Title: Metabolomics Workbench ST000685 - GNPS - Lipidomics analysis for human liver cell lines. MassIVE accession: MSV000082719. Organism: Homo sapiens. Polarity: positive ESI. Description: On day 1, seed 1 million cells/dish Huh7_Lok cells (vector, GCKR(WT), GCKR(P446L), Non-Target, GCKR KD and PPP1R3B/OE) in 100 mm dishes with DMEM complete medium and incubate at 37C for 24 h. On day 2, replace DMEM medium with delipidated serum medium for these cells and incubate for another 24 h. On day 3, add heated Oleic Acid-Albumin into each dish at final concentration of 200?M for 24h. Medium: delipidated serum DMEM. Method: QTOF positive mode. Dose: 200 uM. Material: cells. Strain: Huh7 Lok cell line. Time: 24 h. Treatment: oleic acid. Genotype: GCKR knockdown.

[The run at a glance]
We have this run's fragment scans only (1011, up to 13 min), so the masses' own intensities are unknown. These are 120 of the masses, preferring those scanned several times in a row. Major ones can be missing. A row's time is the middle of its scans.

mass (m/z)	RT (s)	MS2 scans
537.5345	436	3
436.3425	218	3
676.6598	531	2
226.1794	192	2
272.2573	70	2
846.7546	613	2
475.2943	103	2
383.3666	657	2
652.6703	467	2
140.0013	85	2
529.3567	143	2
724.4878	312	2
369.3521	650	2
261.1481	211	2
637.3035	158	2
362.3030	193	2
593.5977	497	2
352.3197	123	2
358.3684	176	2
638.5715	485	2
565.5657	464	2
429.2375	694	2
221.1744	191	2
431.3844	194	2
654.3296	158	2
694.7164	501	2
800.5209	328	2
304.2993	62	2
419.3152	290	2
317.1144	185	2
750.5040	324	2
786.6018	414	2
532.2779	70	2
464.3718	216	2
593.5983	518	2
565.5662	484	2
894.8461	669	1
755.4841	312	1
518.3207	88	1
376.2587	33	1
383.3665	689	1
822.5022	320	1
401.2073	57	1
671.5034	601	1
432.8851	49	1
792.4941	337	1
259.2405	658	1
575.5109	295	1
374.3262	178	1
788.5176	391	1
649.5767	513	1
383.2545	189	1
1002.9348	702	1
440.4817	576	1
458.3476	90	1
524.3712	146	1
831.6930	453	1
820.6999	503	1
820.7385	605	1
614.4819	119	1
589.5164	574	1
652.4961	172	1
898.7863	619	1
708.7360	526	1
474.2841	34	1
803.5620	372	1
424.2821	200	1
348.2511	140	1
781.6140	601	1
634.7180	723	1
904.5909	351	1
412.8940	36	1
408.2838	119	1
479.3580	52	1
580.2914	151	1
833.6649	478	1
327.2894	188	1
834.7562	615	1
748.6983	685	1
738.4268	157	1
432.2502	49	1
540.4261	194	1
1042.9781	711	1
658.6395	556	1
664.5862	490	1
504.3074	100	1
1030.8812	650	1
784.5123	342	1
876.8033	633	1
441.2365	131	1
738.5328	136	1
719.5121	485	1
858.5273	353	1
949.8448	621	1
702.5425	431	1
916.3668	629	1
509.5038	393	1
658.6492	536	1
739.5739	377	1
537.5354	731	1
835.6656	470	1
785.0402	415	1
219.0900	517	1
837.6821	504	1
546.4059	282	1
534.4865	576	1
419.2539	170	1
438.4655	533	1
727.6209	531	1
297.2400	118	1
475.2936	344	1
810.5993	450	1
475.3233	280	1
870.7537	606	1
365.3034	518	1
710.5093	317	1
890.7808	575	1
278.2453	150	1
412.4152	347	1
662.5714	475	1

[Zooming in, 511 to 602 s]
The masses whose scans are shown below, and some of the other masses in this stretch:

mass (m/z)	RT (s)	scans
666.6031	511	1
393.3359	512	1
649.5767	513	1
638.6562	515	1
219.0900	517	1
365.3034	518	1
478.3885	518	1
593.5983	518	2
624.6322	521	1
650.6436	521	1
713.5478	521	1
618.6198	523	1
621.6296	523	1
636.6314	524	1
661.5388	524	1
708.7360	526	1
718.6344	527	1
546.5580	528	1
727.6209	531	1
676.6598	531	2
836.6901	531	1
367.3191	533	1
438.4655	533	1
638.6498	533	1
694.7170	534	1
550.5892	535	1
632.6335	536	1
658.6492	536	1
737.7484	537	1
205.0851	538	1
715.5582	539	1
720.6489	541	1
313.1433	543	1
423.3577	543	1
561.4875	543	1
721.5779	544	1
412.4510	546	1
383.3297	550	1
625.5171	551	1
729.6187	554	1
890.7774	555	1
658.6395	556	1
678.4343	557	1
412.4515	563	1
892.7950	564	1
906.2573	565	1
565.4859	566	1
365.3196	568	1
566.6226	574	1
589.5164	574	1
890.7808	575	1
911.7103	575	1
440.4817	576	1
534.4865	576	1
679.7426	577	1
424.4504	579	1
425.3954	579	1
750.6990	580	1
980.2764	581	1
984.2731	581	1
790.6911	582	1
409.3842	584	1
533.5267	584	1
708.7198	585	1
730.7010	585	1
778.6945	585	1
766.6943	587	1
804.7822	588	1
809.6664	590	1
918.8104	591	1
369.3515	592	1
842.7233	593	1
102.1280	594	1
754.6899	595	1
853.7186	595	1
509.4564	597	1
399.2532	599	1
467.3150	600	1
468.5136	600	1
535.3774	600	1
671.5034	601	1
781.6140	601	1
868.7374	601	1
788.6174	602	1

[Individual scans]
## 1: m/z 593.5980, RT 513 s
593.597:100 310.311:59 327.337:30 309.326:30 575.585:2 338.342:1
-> Ion formula C38H77N2O2+; adduct and structure open. Likely class: Fatty Acyls.
Peak assignments: m/z 309.326 C20H41N2+ | m/z 310.311 C20H40NO+ | m/z 327.337 C20H43N2O+ | m/z 593.597 C38H77N2O2+ precursor

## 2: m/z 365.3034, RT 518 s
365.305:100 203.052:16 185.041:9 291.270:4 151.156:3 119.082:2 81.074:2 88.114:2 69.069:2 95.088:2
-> Fragments with one fitting formula: 69.069 C5H9+. No formula scored well. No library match.

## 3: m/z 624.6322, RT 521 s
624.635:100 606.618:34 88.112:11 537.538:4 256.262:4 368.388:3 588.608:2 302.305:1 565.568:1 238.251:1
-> C40H81NO3, [M+H]+: Cer 40:0;O2 or an isomer (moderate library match). Belongs to ceramide.
Peak assignments: m/z 238.251 C16H32N+ | m/z 256.262 C16H34NO+ | m/z 302.305 C18H40NO2+ | m/z 368.388 C24H50NO+ | m/z 588.608 C40H78NO+ (loss of 2 H2O) | m/z 606.618 C40H80NO2+ (loss of H2O) | m/z 624.635 C40H82NO3+ precursor

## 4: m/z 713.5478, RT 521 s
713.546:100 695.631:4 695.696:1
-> Ion formula probably C41H78O7P+. This scan alone may not settle the call.

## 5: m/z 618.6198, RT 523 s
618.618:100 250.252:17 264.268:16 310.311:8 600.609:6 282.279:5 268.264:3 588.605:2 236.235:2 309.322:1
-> Ion formula C41H80NO2+; adduct and structure open. Likely class: Sphingolipids.
Peak assignments: m/z 236.235 C16H30N+ | m/z 250.252 C17H32N+ | m/z 264.268 C18H34N+ | m/z 268.264 C17H34NO+ | m/z 282.279 C18H36NO+ | m/z 310.311 C20H40NO+ | m/z 588.605 C40H78NO+ (loss of CH2O) | m/z 600.609 C41H78NO+ (loss of H2O) | m/z 618.618 C41H80NO2+ precursor

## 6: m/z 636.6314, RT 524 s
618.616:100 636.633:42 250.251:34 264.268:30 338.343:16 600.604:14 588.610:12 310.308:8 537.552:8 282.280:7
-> Tentatively the lipid Cer 41:1;O2 (C41H81NO3, [M+H]+).
Peak assignments: m/z 250.251 C17H32N+ | m/z 264.268 C18H34N+ | m/z 282.280 C18H36NO+ | m/z 310.308 C20H40NO+ | m/z 338.343 C22H44NO+ | m/z 588.610 C40H78NO+ (loss of CH4O2) | m/z 600.604 C41H78NO+ (loss of 2 H2O) | m/z 618.616 C41H80NO2+ (loss of H2O) | m/z 636.633 C41H82NO3+ precursor

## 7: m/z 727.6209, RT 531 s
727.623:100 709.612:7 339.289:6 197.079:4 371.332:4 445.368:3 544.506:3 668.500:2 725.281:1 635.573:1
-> Ion formula probably C47H83O5+.
Peak assignments: m/z 197.079 C10H13O4+ | m/z 339.289 C21H39O3+ | m/z 371.332 C26H43O+ | m/z 445.368 C29H49O3+ | m/z 635.573 C44H75O2+ (loss of C3H8O3) | m/z 709.612 C47H81O4+ (loss of H2O) | m/z 727.623 C47H83O5+ precursor

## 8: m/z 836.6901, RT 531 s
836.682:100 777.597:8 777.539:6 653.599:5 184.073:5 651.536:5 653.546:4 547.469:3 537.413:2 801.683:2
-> No formula scored well. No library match.

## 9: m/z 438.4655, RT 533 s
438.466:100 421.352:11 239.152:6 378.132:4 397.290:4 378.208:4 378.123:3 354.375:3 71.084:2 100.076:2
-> Fragments with one fitting formula: 100.076 C5H10NO+. No formula scored well. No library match.

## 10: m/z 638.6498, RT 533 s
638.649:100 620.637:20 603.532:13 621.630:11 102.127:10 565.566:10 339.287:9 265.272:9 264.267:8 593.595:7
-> Mass differences fit H2O to 620.637. Fragments with one fitting formula: 102.127 C6H16N+. No formula scored well. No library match.

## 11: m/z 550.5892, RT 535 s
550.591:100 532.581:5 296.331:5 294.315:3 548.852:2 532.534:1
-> Ion formula probably C37H76NO+.
Peak assignments: m/z 294.315 C20H40N+ | m/z 296.331 C20H42N+ | m/z 532.581 C37H74N+ (loss of H2O) | m/z 550.591 C37H76NO+ precursor

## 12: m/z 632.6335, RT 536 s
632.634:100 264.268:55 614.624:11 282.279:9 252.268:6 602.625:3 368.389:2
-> Ion formula C42H82NO2+; adduct and structure open. Likely class: Sphingolipids.
Peak assignments: m/z 252.268 C17H34N+ | m/z 264.268 C18H34N+ | m/z 282.279 C18H36NO+ | m/z 602.625 C41H80NO+ (loss of CH2O) | m/z 614.624 C42H80NO+ (loss of H2O) | m/z 632.634 C42H82NO2+ precursor

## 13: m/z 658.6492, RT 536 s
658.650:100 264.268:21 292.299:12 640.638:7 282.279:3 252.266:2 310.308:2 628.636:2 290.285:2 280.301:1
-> Ion formula C44H84NO2+; adduct and structure open. Likely class: Sphingolipids.
Peak assignments: m/z 252.266 C17H34N+ | m/z 264.268 C18H34N+ | m/z 280.301 C19H38N+ | m/z 282.279 C18H36NO+ | m/z 290.285 C20H36N+ | m/z 292.299 C20H38N+ | m/z 310.308 C20H40NO+ | m/z 628.636 C43H82NO+ (loss of CH2O) | m/z 640.638 C44H82NO+ (loss of H2O) | m/z 658.650 C44H84NO2+ precursor

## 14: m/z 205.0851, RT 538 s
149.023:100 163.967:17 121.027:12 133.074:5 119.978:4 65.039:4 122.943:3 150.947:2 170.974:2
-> [M+H-H2O]+ of C12H14O4; probably Monobutyl phthalate, CCCCOC(=O)c1ccccc1C(=O)O or a near isomer. Likely class: Benzene and substituted derivatives.
Peak assignments: m/z 121.027 C7H5O2+ (loss of C5H8O) | m/z 149.023 C8H5O3+ (loss of C4H8)
Chance of each structure for C12H14O4 [M+H-H2O]+: Monobutyl phthalate, CCCCOC(=O)c1ccccc1C(=O)O 39% | something else 61%

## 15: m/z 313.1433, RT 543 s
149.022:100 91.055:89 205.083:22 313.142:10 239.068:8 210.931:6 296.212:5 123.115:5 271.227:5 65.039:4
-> [M+H]+ of C19H20O4; probably Benzyl butyl phthalate, CCCCOC(=O)c1ccccc1C(=O)OCc1ccccc1 or a near isomer. Likely class: Benzene and substituted derivatives. This scan alone may not settle the call.
Peak assignments: m/z 91.055 C7H7+ | m/z 149.022 C8H5O3+ (loss of C11H16O) | m/z 313.142 C19H21O4+ precursor

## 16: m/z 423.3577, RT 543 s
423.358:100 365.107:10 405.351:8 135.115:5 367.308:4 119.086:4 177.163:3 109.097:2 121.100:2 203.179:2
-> Fragments with one fitting formula: 119.086 C9H11+. No formula scored well. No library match.

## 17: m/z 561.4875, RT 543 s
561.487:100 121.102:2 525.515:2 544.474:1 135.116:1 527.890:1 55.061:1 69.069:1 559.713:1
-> Ion formula probably C36H65O4+.

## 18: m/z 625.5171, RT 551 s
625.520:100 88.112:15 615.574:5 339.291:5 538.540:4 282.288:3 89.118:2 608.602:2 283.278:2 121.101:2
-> Ion formula probably C41H69O4+. This scan alone may not settle the call.

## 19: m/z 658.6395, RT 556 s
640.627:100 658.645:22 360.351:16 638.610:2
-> Likely inorganic or metal-containing ion. This scan alone may not settle the call.

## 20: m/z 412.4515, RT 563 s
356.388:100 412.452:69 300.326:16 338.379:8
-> Ion formula C27H58NO+; adduct and structure open.
Peak assignments: m/z 300.326 C19H42NO+ (loss of C8H16) | m/z 338.379 C23H48N+ (loss of C4H10O) | m/z 356.388 C23H50NO+ (loss of C4H8) | m/z 412.452 C27H58NO+ precursor

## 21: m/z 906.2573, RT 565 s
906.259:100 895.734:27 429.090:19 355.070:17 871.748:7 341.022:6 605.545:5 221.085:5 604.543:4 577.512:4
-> Likely siloxane background ion. This scan alone may not settle the call.

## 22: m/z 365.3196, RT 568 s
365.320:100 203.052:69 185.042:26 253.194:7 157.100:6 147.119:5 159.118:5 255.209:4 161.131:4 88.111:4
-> Ion formula probably C27H41+. Another ion of the same compound would help confirm this.

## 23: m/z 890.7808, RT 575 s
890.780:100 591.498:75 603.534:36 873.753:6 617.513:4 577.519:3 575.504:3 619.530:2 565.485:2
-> Ion formula probably C55H104NO7+.
Peak assignments: m/z 577.519 C37H69O4+ | m/z 591.498 C37H67O5+ | m/z 603.534 C39H71O4+ | m/z 617.513 C39H69O5+ | m/z 873.753 C55H101O7+ (loss of NH3) | m/z 890.780 C55H104NO7+ precursor

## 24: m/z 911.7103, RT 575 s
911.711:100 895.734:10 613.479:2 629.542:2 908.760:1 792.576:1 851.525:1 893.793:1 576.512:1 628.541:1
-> Ion formula C55H100KO7+; adduct and structure open. Another ion of the same compound would help confirm this.

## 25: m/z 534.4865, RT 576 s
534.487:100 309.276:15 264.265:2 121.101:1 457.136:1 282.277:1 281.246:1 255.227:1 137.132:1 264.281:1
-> Candidate ion formulas, none certain: C34H64NO3+ 0.64. If right, neutral C34H63NO3, [M+H]+. Assuming C34H64NO3+: assigned ions: 309.276 C20H37O2+, 282.277 C18H36NO+, 281.246 C18H33O2+, 137.132 C10H17+, 121.101 C9H13+. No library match.

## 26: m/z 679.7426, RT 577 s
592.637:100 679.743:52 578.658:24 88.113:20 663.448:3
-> Fragments with one fitting formula: 88.113 C5H14N+. Candidate ion formulas, none certain: C45H95N2O+ 0.37. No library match.

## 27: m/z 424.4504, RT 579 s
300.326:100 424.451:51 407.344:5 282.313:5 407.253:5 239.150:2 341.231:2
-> Ion formula probably C28H58NO+.
Peak assignments: m/z 282.313 C19H40N+ (loss of C9H18O) | m/z 300.326 C19H42NO+ (loss of C9H16) | m/z 424.451 C28H58NO+ precursor
Chance of each structure for C28H57NO [M+H]+: N-dodecylhexadecanamide, CCCCCCCCCCCCCCCC(=O)NCCCCCCCCCCCC 6% | N-tetradecyltetradecanamide, CCCCCCCCCCCCCCNC(=O)CCCCCCCCCCCCC 4% | something else 90%

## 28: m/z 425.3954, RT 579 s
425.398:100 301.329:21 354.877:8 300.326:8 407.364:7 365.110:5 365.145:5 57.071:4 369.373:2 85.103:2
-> No formula scored well. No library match.

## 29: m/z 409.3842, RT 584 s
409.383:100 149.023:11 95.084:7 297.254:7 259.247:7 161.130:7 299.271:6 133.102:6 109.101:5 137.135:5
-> Ion formula probably C30H49+.
Peak assignments: m/z 95.084 C7H11+ | m/z 109.101 C8H13+ | m/z 133.102 C10H13+ | m/z 299.271 C22H35+ (loss of C8H14) | m/z 409.383 C30H49+ precursor

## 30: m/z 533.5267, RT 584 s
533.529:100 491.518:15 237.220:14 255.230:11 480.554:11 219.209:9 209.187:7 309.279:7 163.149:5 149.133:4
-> Mass differences fit C2H2O to 491.518. Fragments with one fitting formula: 163.149 C12H19+, 149.133 C11H17+. Candidate ion formulas, none certain: C36H69O2+ 0.46. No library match.

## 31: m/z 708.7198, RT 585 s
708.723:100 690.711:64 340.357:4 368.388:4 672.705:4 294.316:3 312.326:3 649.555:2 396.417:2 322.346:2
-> Ion formula probably C46H94NO3+. This scan alone may not settle the call.
Peak assignments: m/z 294.316 C20H40N+ | m/z 312.326 C20H42NO+ | m/z 340.357 C22H46NO+ | m/z 368.388 C24H50NO+ | m/z 672.705 C46H90NO+ (loss of 2 H2O) | m/z 690.711 C46H92NO2+ (loss of H2O) | m/z 708.723 C46H94NO3+ precursor

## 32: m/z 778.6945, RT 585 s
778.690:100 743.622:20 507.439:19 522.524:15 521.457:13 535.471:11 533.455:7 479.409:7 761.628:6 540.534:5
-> Ion formula C48H92NO6+; adduct and structure open. Likely class: Glycerolipids.
Peak assignments: m/z 479.409 C30H55O4+ | m/z 507.439 C32H59O4+ | m/z 521.457 C33H61O4+ | m/z 522.524 C34H68NO2+ | m/z 533.455 C34H61O4+ | m/z 535.471 C34H63O4+ | m/z 540.534 C34H70NO3+ | m/z 778.690 C48H92NO6+ precursor

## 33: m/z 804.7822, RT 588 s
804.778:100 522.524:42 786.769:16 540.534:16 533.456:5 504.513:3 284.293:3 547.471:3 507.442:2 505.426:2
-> Ion formula probably C52H102NO4+.
Peak assignments: m/z 284.293 C18H38NO+ | m/z 504.513 C34H66NO+ | m/z 507.442 C32H59O4+ | m/z 522.524 C34H68NO2+ | m/z 540.534 C34H70NO3+ | m/z 786.769 C52H100NO3+ (loss of H2O) | m/z 804.778 C52H102NO4+ precursor
Chance of each structure for C52H101NO4 [M+H]+: CCCCCCCCC=CCCCCCCCC(=O)OCC(NC(=O)CCCCCCCCCCCCCCC)C(O)CCCCCCCCCCCCCCC (in silico) 14% | something else 86%

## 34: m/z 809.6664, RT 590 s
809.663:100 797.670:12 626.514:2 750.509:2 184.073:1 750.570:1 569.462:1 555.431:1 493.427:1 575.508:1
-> Ion formula probably C50H90NaO6+. Another ion of the same compound would help confirm this.

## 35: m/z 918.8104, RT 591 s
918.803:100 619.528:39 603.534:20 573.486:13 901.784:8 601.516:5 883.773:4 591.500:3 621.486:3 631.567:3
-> Ion formula probably C57H108NO7+.
Peak assignments: m/z 573.486 C37H65O4+ | m/z 591.500 C37H67O5+ | m/z 601.516 C39H69O4+ | m/z 603.534 C39H71O4+ | m/z 619.528 C39H71O5+ | m/z 631.567 C41H75O4+ | m/z 883.773 C57H103O6+ (loss of H2O + NH3) | m/z 901.784 C57H105O7+ (loss of NH3) | m/z 918.803 C57H108NO7+ precursor

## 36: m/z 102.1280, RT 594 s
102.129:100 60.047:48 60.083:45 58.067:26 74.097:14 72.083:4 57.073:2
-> Ion formula probably C6H16N+. Much of the strong signal is not assigned to this ion.

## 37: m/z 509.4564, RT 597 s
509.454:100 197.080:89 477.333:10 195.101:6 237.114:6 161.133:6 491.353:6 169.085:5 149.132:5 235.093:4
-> Candidate ion formulas, none certain: C32H61O4+ 0.70. If right, neutral C32H60O4, [M+H]+. Assuming C32H61O4+: fragment formulas: 195.101 C11H15O3+, 169.085 C9H13O3+, 161.133 C12H17+, 149.132 C11H17+. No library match.

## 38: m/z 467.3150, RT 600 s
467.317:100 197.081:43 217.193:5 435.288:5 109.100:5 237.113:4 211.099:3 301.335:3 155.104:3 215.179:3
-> Ion formula probably C30H43O4+.
Peak assignments: m/z 197.081 C10H13O4+ | m/z 215.179 C16H23+ | m/z 237.113 C13H17O4+ | m/z 435.288 C29H39O3+ (loss of CH4O) | m/z 467.317 C30H43O4+ precursor

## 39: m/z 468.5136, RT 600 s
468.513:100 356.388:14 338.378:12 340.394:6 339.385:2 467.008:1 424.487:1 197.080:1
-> Likely formula C31H66NO ([M]+, ion C31H66NO+).
Peak assignments: m/z 338.378 C23H48N+ (loss of C8H18O) | m/z 340.394 C23H50N+ (loss of C8H16O) | m/z 356.388 C23H50NO+ (loss of C8H16) | m/z 424.487 C29H62N+ (loss of C2H4O) | m/z 468.513 C31H66NO+ precursor

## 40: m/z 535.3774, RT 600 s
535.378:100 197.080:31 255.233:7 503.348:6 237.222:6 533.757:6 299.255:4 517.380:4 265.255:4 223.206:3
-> Mass differences fit CH4O to 503.348. Candidate ion formulas, none certain: C35H51O4+ 0.36. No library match.

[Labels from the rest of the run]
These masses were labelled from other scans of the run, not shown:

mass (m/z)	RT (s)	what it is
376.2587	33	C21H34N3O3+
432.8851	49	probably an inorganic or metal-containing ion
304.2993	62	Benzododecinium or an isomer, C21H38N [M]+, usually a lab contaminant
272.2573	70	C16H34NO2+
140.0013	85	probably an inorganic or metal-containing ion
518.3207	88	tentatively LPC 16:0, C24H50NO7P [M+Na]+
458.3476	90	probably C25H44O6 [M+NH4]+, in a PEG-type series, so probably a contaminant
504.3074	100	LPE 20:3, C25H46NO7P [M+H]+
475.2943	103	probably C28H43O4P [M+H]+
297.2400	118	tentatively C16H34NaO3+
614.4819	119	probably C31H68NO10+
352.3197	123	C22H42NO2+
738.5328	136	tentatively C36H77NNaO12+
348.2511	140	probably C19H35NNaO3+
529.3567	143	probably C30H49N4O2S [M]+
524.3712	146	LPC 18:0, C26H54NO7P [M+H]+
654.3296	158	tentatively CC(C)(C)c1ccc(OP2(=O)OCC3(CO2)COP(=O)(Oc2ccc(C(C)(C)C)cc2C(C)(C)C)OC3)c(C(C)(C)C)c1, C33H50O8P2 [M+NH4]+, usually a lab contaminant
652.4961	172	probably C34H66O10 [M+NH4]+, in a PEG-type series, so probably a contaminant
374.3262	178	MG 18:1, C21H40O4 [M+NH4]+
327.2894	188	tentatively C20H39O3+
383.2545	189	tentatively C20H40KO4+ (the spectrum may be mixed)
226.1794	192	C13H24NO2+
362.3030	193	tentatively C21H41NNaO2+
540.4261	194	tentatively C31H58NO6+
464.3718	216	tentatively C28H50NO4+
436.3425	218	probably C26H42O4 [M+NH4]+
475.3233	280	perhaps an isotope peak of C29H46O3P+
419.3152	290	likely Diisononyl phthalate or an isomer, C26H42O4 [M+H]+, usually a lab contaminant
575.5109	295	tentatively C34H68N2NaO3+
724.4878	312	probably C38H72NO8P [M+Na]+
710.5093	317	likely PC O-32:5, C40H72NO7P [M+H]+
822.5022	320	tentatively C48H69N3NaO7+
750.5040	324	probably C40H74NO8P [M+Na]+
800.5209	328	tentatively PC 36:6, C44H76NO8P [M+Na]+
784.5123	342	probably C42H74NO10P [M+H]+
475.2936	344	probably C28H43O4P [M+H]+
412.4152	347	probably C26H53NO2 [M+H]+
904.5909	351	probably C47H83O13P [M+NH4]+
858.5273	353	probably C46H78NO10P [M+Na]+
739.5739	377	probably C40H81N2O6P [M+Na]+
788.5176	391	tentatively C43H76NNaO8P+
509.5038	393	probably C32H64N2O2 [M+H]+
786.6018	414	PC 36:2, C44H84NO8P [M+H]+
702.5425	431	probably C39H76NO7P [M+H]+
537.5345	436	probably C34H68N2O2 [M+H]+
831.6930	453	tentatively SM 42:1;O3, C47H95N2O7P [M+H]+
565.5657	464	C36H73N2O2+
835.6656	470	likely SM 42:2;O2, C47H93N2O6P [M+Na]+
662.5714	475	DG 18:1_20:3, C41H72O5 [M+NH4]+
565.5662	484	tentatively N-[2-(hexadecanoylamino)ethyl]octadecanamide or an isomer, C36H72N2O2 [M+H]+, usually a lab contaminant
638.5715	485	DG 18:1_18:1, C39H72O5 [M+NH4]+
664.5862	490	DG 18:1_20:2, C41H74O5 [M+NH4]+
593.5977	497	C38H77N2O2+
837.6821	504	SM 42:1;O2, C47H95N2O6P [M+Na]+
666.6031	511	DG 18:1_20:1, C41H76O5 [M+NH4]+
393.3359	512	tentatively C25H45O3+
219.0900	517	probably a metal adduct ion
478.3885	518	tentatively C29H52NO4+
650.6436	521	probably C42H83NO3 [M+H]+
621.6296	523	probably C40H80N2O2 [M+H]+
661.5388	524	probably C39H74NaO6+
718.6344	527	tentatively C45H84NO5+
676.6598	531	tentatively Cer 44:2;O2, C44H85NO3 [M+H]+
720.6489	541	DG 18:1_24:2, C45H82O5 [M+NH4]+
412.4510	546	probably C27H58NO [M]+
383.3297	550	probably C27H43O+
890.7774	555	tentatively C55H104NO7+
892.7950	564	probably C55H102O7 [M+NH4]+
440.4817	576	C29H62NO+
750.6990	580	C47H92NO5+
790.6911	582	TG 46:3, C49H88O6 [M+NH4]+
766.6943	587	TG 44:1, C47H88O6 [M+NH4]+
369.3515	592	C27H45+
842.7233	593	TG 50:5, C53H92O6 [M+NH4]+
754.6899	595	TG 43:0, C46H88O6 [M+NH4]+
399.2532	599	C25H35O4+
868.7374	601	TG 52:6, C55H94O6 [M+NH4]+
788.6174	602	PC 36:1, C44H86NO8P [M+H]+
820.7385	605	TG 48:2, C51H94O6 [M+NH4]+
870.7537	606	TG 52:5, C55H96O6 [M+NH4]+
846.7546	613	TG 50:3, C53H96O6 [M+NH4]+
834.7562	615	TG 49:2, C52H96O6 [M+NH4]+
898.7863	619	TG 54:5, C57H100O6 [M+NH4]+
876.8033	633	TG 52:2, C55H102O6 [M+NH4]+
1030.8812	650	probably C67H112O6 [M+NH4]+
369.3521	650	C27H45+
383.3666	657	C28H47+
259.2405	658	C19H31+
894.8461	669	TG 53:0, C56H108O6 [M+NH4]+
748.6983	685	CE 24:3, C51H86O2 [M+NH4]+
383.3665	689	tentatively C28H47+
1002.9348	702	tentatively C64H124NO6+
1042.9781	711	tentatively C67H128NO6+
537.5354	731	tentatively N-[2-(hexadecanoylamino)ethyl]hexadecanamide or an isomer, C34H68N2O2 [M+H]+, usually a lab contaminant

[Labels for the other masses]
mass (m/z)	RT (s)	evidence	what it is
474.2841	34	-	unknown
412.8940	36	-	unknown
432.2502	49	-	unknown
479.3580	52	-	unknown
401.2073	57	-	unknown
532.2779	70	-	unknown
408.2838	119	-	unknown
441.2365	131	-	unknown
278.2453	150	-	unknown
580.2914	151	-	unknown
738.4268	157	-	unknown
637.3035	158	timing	probably [M+H]+ of the molecule that gives 654.3296 (C33H50O8P2), usually a lab contaminant
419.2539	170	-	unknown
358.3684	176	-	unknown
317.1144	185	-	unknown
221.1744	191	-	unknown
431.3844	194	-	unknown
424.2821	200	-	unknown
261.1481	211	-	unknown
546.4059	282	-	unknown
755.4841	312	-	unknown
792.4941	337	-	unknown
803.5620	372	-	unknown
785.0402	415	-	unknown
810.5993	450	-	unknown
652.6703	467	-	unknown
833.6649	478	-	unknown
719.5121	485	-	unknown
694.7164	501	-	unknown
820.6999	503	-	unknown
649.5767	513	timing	probably [M+H]+ of the molecule that gives 666.6031 (DG 18:1_20:1)
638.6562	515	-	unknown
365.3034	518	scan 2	unknown
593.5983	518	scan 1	C38H77N2O2+
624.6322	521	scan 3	tentatively Cer 40:0;O2 or an isomer, C40H81NO3 [M+H]+
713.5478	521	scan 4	tentatively C41H78O7P+
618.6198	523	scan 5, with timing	probably [M+H-H2O]+ of the molecule that gives 636.6314 (tentatively Cer 41:1;O2)
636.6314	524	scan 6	tentatively Cer 41:1;O2, C41H81NO3 [M+H]+
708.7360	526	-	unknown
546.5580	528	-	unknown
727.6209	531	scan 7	tentatively C47H83O5+
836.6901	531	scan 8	unknown
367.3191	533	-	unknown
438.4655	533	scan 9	unknown
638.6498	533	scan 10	unknown
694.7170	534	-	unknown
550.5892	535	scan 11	tentatively C37H76NO+
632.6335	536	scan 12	C42H82NO2+
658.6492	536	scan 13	C44H84NO2+
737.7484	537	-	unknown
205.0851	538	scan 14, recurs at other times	likely Monobutyl phthalate or an isomer, C12H14O4 [M+H-H2O]+, usually a lab contaminant (perhaps background, or a peak's tail)
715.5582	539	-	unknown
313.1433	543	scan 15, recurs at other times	likely Benzyl butyl phthalate or an isomer, C19H20O4 [M+H]+, usually a lab contaminant (perhaps background, or a peak's tail)
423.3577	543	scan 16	unknown
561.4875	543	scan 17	tentatively C36H65O4+
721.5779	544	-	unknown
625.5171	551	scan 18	tentatively C41H69O4+
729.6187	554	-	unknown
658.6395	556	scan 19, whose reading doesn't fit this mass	unknown
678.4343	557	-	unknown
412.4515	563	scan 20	C27H58NO+
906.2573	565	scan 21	probably a siloxane background ion
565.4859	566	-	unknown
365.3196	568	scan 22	tentatively C27H41+
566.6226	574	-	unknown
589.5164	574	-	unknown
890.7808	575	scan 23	tentatively C55H104NO7+
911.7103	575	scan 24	probably C55H100KO7+
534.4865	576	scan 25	unknown
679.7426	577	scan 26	unknown
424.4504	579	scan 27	tentatively C28H58NO+
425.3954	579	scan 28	unknown
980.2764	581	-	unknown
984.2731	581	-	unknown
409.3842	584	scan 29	tentatively C30H49+
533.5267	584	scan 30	unknown
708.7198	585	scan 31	tentatively C46H94NO3+
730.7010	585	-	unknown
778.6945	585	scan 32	C48H92NO6+
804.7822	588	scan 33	tentatively C52H102NO4+
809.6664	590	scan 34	tentatively C50H90NaO6+
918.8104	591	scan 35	tentatively C57H108NO7+
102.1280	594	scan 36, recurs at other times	tentatively C6H16N+ (the spectrum may be mixed) (perhaps background, or a peak's tail)
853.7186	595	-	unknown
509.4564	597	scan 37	unknown
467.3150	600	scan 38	tentatively C30H43O4+
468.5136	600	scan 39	probably C31H66NO [M]+
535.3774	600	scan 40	unknown
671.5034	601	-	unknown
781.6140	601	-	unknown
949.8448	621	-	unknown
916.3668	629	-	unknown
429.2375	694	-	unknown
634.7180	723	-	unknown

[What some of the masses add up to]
- At 158 s, 2 masses probably come from one molecule, tentatively CC(C)(C)c1ccc(OP2(=O)OCC3(CO2)COP(=O)(Oc2ccc(C(C)(C)C)cc2C(C)(C)C)OC3)c(C(C)(C)C)c1 (C33H50O8P2), usually a lab contaminant: 654.3296 [M+NH4]+ and 637.3035 [M+H]+.
- At 511 s, 2 masses probably come from one molecule, DG 18:1_20:1 (C41H76O5): 666.6031 [M+NH4]+ and 649.5767 [M+H]+.
- At 524 s, 2 masses probably come from one molecule, tentatively Cer 41:1;O2 (C41H81NO3): 636.6314 [M+H]+ and 618.6198 [M+H-H2O]+.